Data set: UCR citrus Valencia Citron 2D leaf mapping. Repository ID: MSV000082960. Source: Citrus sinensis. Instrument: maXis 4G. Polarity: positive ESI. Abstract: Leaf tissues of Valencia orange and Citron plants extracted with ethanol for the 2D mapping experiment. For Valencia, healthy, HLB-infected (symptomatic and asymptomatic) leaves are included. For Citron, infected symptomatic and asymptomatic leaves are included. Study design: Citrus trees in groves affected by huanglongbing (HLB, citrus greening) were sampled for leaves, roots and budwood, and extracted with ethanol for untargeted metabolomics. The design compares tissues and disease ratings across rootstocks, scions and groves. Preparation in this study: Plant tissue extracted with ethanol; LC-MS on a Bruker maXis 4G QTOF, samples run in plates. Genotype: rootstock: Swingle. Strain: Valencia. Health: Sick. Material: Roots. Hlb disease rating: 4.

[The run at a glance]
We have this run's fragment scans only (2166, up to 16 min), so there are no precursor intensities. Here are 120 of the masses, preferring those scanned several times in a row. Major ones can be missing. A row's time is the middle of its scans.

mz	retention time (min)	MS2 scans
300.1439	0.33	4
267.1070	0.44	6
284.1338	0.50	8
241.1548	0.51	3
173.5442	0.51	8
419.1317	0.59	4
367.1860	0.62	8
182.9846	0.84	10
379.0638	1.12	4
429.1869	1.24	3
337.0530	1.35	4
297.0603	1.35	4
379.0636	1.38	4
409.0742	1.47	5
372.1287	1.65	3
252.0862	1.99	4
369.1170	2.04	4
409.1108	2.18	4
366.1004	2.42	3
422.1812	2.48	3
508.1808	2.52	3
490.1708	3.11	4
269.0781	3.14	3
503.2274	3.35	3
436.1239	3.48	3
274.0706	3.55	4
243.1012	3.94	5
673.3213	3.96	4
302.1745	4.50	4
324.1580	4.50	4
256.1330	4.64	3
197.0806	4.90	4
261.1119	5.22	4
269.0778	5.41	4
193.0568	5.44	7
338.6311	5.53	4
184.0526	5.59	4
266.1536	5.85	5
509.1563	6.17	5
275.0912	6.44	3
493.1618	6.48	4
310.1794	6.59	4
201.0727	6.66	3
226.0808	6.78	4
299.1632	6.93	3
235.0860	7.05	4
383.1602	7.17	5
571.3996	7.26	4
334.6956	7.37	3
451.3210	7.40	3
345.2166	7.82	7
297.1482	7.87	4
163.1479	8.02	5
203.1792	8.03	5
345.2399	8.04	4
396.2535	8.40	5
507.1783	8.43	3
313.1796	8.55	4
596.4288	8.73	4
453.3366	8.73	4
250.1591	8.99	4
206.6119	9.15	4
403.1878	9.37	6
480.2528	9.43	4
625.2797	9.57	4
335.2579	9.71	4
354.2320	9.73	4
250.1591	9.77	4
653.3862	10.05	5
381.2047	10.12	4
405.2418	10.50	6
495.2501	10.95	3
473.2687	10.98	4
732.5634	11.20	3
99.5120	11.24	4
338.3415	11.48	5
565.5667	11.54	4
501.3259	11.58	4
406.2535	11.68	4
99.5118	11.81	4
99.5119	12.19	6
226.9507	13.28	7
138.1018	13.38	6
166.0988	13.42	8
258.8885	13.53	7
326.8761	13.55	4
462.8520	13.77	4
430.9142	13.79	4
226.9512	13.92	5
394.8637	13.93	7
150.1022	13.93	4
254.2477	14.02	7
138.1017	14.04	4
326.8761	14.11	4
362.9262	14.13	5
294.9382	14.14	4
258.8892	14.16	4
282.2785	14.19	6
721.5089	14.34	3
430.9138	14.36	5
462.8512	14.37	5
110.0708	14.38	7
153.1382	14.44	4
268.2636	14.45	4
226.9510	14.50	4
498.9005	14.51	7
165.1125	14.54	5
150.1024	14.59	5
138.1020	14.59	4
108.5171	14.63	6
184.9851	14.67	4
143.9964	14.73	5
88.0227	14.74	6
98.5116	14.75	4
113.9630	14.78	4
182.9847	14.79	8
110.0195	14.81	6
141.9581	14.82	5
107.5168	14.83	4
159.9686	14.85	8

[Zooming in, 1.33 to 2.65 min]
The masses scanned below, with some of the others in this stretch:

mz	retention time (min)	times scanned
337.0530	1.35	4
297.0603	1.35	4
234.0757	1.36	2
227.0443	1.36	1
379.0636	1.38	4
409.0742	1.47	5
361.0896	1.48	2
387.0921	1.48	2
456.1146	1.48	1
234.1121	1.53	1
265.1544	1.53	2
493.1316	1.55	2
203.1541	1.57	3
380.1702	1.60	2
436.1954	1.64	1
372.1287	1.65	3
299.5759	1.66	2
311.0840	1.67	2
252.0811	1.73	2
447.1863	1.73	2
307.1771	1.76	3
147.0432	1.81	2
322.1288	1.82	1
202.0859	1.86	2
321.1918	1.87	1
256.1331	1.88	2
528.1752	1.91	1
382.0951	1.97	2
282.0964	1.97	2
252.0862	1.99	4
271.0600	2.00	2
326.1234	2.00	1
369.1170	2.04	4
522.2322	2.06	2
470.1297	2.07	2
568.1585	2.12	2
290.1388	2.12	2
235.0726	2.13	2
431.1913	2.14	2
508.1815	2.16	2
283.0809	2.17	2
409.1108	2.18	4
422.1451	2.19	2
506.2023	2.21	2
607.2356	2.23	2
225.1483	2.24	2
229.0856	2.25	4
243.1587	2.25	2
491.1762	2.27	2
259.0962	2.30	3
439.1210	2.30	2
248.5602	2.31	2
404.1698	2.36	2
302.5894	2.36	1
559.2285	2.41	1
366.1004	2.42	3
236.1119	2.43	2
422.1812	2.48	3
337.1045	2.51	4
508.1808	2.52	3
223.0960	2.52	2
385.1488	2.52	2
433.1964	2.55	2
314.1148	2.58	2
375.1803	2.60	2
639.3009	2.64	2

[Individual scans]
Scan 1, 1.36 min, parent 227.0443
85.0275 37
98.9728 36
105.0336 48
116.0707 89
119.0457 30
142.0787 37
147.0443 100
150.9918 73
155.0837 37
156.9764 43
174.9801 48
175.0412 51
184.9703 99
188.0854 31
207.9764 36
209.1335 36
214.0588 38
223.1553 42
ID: Small ions: 116.0707 C5H10NO2+. Formula: undetermined. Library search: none.

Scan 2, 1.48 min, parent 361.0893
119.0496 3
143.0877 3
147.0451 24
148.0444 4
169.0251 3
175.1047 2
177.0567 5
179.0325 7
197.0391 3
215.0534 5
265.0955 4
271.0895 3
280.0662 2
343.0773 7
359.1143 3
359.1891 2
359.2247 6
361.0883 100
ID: Ion C16H18NaO8+, likely [M+Na]+ of C16H18O8; structure open.
Peak formulas, by exact mass:
  119.0496 C8H7O+
  147.0451 C9H7O2+
  169.0251 C9H6NaO2+
  343.0773 C16H16NaO7+
  361.0883 precursor
Possible structures for C16H18O8 [M+Na]+ (probability):
  O=C(C=Cc1ccc(O)cc1)OC1CC(O)(C(=O)O)CC(O)C1O 0.24
  4-P-Coumaroylquinic acid, O=C(C=Cc1ccc(O)cc1)OC1C(O)CC(O)(C(=O)O)CC1O 0.04
  O=C(C=Cc1cccc(O)c1)OC1CC(O)(C(=O)O)CC(O)C1O (in silico) 0.03
  not listed 0.69

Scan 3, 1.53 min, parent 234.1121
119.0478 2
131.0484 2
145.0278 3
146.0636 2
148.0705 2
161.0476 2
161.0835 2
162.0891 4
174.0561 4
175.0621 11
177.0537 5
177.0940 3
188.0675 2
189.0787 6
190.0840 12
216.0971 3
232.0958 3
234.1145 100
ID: Ion C13H16NO3+, likely [M+H]+ of C13H15NO3; structure open. Likely class: Quinolines and derivatives.
Peak formulas, by exact mass:
  119.0478 C8H7O+
  131.0484 C9H7O+
  145.0278 C9H5O2+
  174.0561 C10H8NO2+
  177.0537 C10H9O3+
  234.1145 precursor
Possible structures for C13H15NO3 [M+H]+ (probability):
  6-hydroxy-2-[(2S)-2-hydroxypropyl]-1-methylquinolin-4-one, CC(O)Cc1cc(=O)c2cc(O)ccc2n1C 0.29
  not listed 0.71

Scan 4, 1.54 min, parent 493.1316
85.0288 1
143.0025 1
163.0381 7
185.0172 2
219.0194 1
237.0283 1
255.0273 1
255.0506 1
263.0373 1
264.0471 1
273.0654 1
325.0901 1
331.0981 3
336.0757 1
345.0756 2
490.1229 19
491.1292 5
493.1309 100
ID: Composition C21H26NaO12+; not identified further.

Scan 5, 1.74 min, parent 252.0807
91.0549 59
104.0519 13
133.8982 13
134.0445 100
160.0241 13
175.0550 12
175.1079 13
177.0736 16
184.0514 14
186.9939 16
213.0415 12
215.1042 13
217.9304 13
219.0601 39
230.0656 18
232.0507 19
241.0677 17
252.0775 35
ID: Small ions: 91.0549 C7H7+. Possible markers: 91.0549 (benzyl or tropylium). Formula: undetermined. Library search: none.

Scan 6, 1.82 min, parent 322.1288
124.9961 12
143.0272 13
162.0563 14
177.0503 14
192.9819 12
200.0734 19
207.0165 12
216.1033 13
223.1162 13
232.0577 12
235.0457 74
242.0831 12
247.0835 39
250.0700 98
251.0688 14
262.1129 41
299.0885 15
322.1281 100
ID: Formula: undetermined. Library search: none.

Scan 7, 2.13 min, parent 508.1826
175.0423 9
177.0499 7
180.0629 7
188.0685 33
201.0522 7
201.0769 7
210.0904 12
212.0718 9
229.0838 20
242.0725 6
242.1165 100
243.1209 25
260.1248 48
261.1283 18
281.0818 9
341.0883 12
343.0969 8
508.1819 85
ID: Ion C24H30NO11+, likely [M+H]+ of C24H29NO11; structure open. This scan alone may not settle the call.
Peak formulas, by exact mass:
  201.0769 C9H13O5+
  210.0904 C14H12NO+
  212.0718 C13H10NO2+
  229.0838 C14H13O3+
  242.1165 C15H16NO2+
  281.0818 C17H13O4+
  341.0883 C15H17O9+
  343.0969 C22H15O4+
  508.1819 precursor

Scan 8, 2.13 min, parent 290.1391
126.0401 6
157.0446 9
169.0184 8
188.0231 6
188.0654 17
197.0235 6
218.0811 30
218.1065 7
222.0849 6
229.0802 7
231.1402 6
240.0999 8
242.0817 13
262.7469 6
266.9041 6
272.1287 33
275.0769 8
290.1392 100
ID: Composition C16H20NO4+; not identified further.

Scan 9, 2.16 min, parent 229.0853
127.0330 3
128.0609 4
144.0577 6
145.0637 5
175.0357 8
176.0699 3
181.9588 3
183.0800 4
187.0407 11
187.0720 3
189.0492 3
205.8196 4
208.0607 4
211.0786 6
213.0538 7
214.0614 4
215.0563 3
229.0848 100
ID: Precursor loses CH2O2 to 183.0800. Formula: undetermined. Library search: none.

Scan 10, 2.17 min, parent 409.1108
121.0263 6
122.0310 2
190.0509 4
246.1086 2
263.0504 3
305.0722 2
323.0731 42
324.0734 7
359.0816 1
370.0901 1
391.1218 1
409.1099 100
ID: Tentative composition C17H22NaO10+. This scan alone may not settle the call.
Peak formulas, by exact mass:
  121.0263 C5H6NaO2+
  263.0504 C11H12NaO6+

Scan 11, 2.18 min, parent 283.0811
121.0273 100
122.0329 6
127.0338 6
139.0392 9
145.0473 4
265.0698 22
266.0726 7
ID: Tentative composition C13H15O7+. This scan alone may not settle the call.
Peak formulas, by exact mass:
  121.0273 C7H5O2+
  139.0392 C7H7O3+
  265.0698 C13H13O6+

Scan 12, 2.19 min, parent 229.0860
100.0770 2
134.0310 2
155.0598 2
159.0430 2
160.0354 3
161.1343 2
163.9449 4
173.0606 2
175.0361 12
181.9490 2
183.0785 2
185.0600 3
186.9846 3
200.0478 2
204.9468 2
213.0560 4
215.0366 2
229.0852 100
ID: Tentative composition C14H13O3+.

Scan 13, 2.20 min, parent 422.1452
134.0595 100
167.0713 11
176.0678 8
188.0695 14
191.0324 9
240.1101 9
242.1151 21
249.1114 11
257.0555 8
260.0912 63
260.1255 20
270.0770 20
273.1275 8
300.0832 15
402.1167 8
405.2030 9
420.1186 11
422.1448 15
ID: Precursor loses C6H10O5 to 260.0912. Formula: undetermined. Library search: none.

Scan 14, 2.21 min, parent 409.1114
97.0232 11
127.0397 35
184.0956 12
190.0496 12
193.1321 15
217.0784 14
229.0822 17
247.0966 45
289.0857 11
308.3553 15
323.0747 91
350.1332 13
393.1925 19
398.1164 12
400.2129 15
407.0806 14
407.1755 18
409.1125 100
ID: Tentative composition C17H22NaO10+. This scan alone may not settle the call.

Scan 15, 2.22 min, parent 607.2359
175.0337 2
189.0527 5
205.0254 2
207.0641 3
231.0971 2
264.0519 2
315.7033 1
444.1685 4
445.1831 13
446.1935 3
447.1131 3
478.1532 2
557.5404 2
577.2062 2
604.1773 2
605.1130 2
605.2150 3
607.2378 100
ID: Tentative composition C28H40NaO13+.
Peak formulas, by exact mass:
  231.0971 C12H16NaO3+
  445.1831 C22H30NaO8+
  607.2378 precursor
Possible structures for C28H40O13 [M+Na]+ (probability):
  COc1cc(CC(CO)C(COC2OC(CO)C(O)C(O)C2O)Cc2cc(OC)c(O)c(OC)c2)cc(OC)c1O 0.20
  COc1cc(CC(CO)C(CO)Cc2cc(OC)c(OC3OC(CO)C(O)C(O)C3O)c(OC)c2)cc(OC)c1O 0.12
  COc1cc(CCCO)cc(OC)c1OC(CO)Cc1cc(OC)c(OC2OC(CO)C(O)C(O)C2O)c(OC)c1 0.10
  not listed 0.58

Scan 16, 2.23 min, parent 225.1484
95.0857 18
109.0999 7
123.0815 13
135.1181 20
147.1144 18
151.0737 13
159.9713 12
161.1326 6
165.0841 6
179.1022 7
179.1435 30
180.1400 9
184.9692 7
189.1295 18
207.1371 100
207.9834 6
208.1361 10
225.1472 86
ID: Ion C13H21O3+, likely [M+H]+ of C13H20O3; structure open.
Peak formulas, by exact mass:
  95.0857 C7H11+
  109.0999 C8H13+
  123.0815 C8H11O+
  135.1181 C10H15+
  151.0737 C9H11O2+
  161.1326 C12H17+
  179.1435 C12H19O+
  207.1371 C13H19O2+
  225.1472 precursor

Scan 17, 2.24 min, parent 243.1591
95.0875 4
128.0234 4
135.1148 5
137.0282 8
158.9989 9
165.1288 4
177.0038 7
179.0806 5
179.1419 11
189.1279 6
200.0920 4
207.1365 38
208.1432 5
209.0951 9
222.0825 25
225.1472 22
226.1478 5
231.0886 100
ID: Composition C13H23O4+; not identified further. This ion alone may not settle the call. Much of the strong signal is not assigned to this ion.

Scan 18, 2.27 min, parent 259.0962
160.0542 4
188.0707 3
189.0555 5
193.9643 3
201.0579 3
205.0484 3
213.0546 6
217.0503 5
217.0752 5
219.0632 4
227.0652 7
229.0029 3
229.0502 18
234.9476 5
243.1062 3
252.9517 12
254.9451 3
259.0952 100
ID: Tentative composition C15H15O4+.

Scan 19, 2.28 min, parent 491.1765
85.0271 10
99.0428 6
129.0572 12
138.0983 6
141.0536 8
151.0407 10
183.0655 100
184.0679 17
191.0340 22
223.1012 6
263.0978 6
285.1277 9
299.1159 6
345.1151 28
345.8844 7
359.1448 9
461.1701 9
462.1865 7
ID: Composition C21H31O13+; not identified further. This scan alone may not settle the call.
Peak formulas, by exact mass:
  85.0271 C4H5O2+
  99.0428 C5H7O2+
  141.0536 C7H9O3+
  183.0655 C9H11O4+
  191.0340 C10H7O4+
  345.1151 C15H21O9+

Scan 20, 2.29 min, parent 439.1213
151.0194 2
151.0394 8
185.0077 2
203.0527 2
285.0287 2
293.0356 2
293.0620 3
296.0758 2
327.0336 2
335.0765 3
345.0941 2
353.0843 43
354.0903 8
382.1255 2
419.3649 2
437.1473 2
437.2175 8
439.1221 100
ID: Ion C18H24NaO11+, likely [M+Na]+ of C18H24O11; structure open. Likely class: Tannins. This scan alone may not settle the call.
Peak formulas, by exact mass:
  151.0394 C8H7O3+
  185.0077 C7H5O6+
  293.0620 C12H14NaO7+
  439.1221 precursor
Possible structures for C18H24O11 [M+Na]+ (probability):
  COc1cc(C(=O)OCC2OC(OC(C)(C)C(=O)O)C(O)C(O)C2O)ccc1O (in silico) 0.17
  not listed 0.83

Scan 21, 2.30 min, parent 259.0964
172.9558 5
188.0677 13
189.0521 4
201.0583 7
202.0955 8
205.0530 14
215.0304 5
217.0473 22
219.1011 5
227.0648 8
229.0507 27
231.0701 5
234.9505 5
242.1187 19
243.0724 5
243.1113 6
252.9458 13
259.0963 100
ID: Tentative composition C15H15O4+.

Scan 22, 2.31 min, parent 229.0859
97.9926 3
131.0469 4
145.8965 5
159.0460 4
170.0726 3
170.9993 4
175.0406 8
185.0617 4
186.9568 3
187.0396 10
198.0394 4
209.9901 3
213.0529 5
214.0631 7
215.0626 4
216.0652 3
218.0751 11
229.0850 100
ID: Composition C14H13O3+; not identified further.

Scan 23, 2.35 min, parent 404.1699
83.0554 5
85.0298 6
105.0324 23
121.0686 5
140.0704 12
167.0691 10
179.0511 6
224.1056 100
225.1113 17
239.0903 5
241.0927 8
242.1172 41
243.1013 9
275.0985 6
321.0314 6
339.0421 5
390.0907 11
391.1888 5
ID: Ion C21H26NO7+, likely [M+H]+ of C21H25NO7; structure open.
Peak formulas, by exact mass:
  85.0298 C4H5O2+
  105.0324 C7H5O+
  140.0704 C7H10NO2+
  167.0691 C9H11O3+
  224.1056 C15H14NO+
  239.0903 C12H15O5+
  242.1172 C15H16NO2+
  243.1013 C15H15O3+
Possible structures for C21H25NO7 [M+H]+ (probability):
  O=C(NCC(OC1OC(CO)C(O)C(O)C1O)c1ccccc1)c1ccccc1 0.08
  O=C(NCCc1ccc(OC2OC(CO)C(O)C(O)C2O)cc1)c1ccccc1 (in silico) 0.03
  not listed 0.89

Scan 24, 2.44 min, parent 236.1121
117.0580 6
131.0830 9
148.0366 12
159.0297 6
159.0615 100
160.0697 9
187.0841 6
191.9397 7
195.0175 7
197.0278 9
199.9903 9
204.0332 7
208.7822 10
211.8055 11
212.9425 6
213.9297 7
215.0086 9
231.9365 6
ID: Composition C9H18NO6+; not identified further. This scan alone may not settle the call. Much of the strong signal is not assigned to this ion.

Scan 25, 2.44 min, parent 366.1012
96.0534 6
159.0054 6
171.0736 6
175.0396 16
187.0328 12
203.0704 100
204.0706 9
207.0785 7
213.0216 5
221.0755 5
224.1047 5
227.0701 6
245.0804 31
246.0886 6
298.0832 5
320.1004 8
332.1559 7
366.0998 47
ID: Composition C17H20NO6S+; not identified further. Likely class: Coumarins and derivatives. This scan alone may not settle the call.
Peak formulas, by exact mass:
  175.0396 C10H7O3+
  203.0704 C12H11O3+
  204.0706 C8H14NO3S+
  207.0785 C15H11O+
  213.0216 C9H9O4S+
  227.0701 C14H11O3+
  245.0804 C14H13O4+
  366.0998 precursor

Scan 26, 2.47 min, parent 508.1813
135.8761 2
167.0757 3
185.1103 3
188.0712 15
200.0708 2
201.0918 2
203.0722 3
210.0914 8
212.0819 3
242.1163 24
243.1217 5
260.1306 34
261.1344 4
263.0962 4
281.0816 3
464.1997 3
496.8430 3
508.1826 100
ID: Ion C24H30NO11+, likely [M+H]+ of C24H29NO11; structure open.
Peak formulas, by exact mass:
  188.0712 C11H10NO2+
  200.0708 C12H10NO2+
  201.0918 C13H13O2+
  210.0914 C14H12NO+
  242.1163 C15H16NO2+
  281.0816 C17H13O4+
  508.1826 precursor

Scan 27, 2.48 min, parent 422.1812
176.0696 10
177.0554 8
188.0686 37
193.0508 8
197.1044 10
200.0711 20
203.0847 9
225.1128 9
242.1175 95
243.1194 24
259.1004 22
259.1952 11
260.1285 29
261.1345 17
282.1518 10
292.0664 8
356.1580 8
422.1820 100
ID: Ion C21H28NO8+, likely [M+H]+ of C21H27NO8; structure open. Likely class: Quinolines and derivatives. This scan alone may not settle the call.
Peak formulas, by exact mass:
  176.0696 C10H10NO2+
  177.0554 C10H9O3+
  193.0508 C10H9O4+
  200.0711 C12H10NO2+
  203.0847 C16H11+
  225.1128 C12H17O4+
  242.1175 C15H16NO2+
  260.1285 C15H18NO3+
  261.1345 C12H21O6+
  422.1820 precursor

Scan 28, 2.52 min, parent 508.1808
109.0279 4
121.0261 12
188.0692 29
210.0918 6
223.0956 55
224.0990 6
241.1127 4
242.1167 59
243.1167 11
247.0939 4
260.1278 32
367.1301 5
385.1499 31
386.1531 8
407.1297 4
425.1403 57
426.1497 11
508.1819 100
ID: Ion C24H30NO11+, likely [M+H]+ of C24H29NO11; structure open. This scan alone may not settle the call.
Peak formulas, by exact mass:
  109.0279 C6H5O2+
  188.0692 C11H10NO2+
  210.0918 C14H12NO+
  223.0956 C12H15O4+
  242.1167 C15H16NO2+
  243.1167 C19H15+
  260.1278 C15H18NO3+
  385.1499 C18H25O9+
  407.1297 C20H23O9+
  425.1403 C20H25O10+
  508.1819 precursor

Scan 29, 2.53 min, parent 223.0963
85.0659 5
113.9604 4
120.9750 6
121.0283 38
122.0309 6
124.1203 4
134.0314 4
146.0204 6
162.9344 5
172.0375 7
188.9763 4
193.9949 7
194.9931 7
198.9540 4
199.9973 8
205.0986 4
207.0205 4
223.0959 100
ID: Tentative composition C12H15O4+.

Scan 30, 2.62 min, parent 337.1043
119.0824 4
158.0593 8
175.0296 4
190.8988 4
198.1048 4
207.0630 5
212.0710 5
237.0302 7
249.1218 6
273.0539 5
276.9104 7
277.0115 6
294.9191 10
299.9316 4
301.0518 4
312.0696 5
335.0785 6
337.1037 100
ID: Tentative composition C18H18NaO5+. This scan alone may not settle the call.

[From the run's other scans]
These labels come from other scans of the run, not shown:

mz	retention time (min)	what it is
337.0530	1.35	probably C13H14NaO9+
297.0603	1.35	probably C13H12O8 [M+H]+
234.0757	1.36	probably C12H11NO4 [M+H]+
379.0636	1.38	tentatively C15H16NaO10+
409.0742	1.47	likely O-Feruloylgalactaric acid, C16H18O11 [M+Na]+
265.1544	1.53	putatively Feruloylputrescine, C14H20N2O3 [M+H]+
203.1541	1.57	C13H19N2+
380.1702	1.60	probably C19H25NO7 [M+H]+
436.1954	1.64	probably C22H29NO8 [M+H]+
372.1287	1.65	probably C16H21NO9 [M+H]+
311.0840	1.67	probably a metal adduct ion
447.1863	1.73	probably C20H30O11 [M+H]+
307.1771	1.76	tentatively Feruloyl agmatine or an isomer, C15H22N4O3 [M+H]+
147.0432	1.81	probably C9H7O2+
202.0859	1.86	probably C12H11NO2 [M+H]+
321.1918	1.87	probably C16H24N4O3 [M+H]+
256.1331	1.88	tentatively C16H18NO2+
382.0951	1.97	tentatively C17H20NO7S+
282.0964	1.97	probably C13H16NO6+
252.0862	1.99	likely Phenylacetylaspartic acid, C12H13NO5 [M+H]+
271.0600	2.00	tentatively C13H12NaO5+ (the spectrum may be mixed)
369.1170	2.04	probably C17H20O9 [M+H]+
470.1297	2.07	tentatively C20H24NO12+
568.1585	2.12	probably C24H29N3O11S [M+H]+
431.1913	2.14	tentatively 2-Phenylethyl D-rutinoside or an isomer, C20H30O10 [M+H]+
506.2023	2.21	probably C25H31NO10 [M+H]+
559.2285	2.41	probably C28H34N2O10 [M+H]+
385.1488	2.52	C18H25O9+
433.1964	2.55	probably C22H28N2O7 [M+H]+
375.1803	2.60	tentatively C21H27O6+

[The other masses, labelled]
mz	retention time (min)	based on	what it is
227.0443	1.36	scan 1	not assigned
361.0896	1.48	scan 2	probably C16H18O8 [M+Na]+
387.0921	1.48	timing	probably [M+H]+ of the molecule that gives 409.0742 (likely O-Feruloylgalactaric acid)
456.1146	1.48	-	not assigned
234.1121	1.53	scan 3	probably C13H15NO3 [M+H]+
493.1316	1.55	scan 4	probably C21H26NaO12+
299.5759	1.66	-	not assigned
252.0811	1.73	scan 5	not assigned
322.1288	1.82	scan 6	not assigned
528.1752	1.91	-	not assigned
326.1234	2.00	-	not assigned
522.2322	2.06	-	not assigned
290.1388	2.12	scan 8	probably C16H20NO4+
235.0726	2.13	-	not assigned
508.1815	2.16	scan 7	probably C24H29NO11 [M+H]+
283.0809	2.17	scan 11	tentatively C13H15O7+
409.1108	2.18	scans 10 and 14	tentatively C17H22NaO10+
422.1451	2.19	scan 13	not assigned
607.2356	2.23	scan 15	tentatively C28H40NaO13+
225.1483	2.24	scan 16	probably C13H20O3 [M+H]+
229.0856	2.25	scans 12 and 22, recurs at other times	tentatively C14H13O3+ (perhaps background, or a peak's tail)
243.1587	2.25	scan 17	probably C13H23O4+ (the spectrum may be mixed)
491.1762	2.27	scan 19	probably C21H31O13+
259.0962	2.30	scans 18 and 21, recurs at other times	tentatively C15H15O4+ (perhaps background, or a peak's tail)
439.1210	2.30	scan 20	probably C18H24O11 [M+Na]+
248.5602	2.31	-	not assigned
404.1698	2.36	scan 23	probably C21H25NO7 [M+H]+
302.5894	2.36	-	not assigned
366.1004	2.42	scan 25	probably C17H20NO6S+
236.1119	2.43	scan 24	probably C9H18NO6+ (the spectrum may be mixed)
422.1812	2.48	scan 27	probably C21H27NO8 [M+H]+
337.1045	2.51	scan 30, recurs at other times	tentatively C18H18NaO5+ (perhaps background, or a peak's tail)
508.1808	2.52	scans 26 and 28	probably C24H29NO11 [M+H]+
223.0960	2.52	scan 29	tentatively C12H15O4+
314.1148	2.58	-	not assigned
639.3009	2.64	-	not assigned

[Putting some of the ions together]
- At 1.47 min, 2 masses probably come from one molecule, likely O-Feruloylgalactaric acid (C16H18O11): 409.0742 [M+Na]+ and 387.0921 [M+H]+.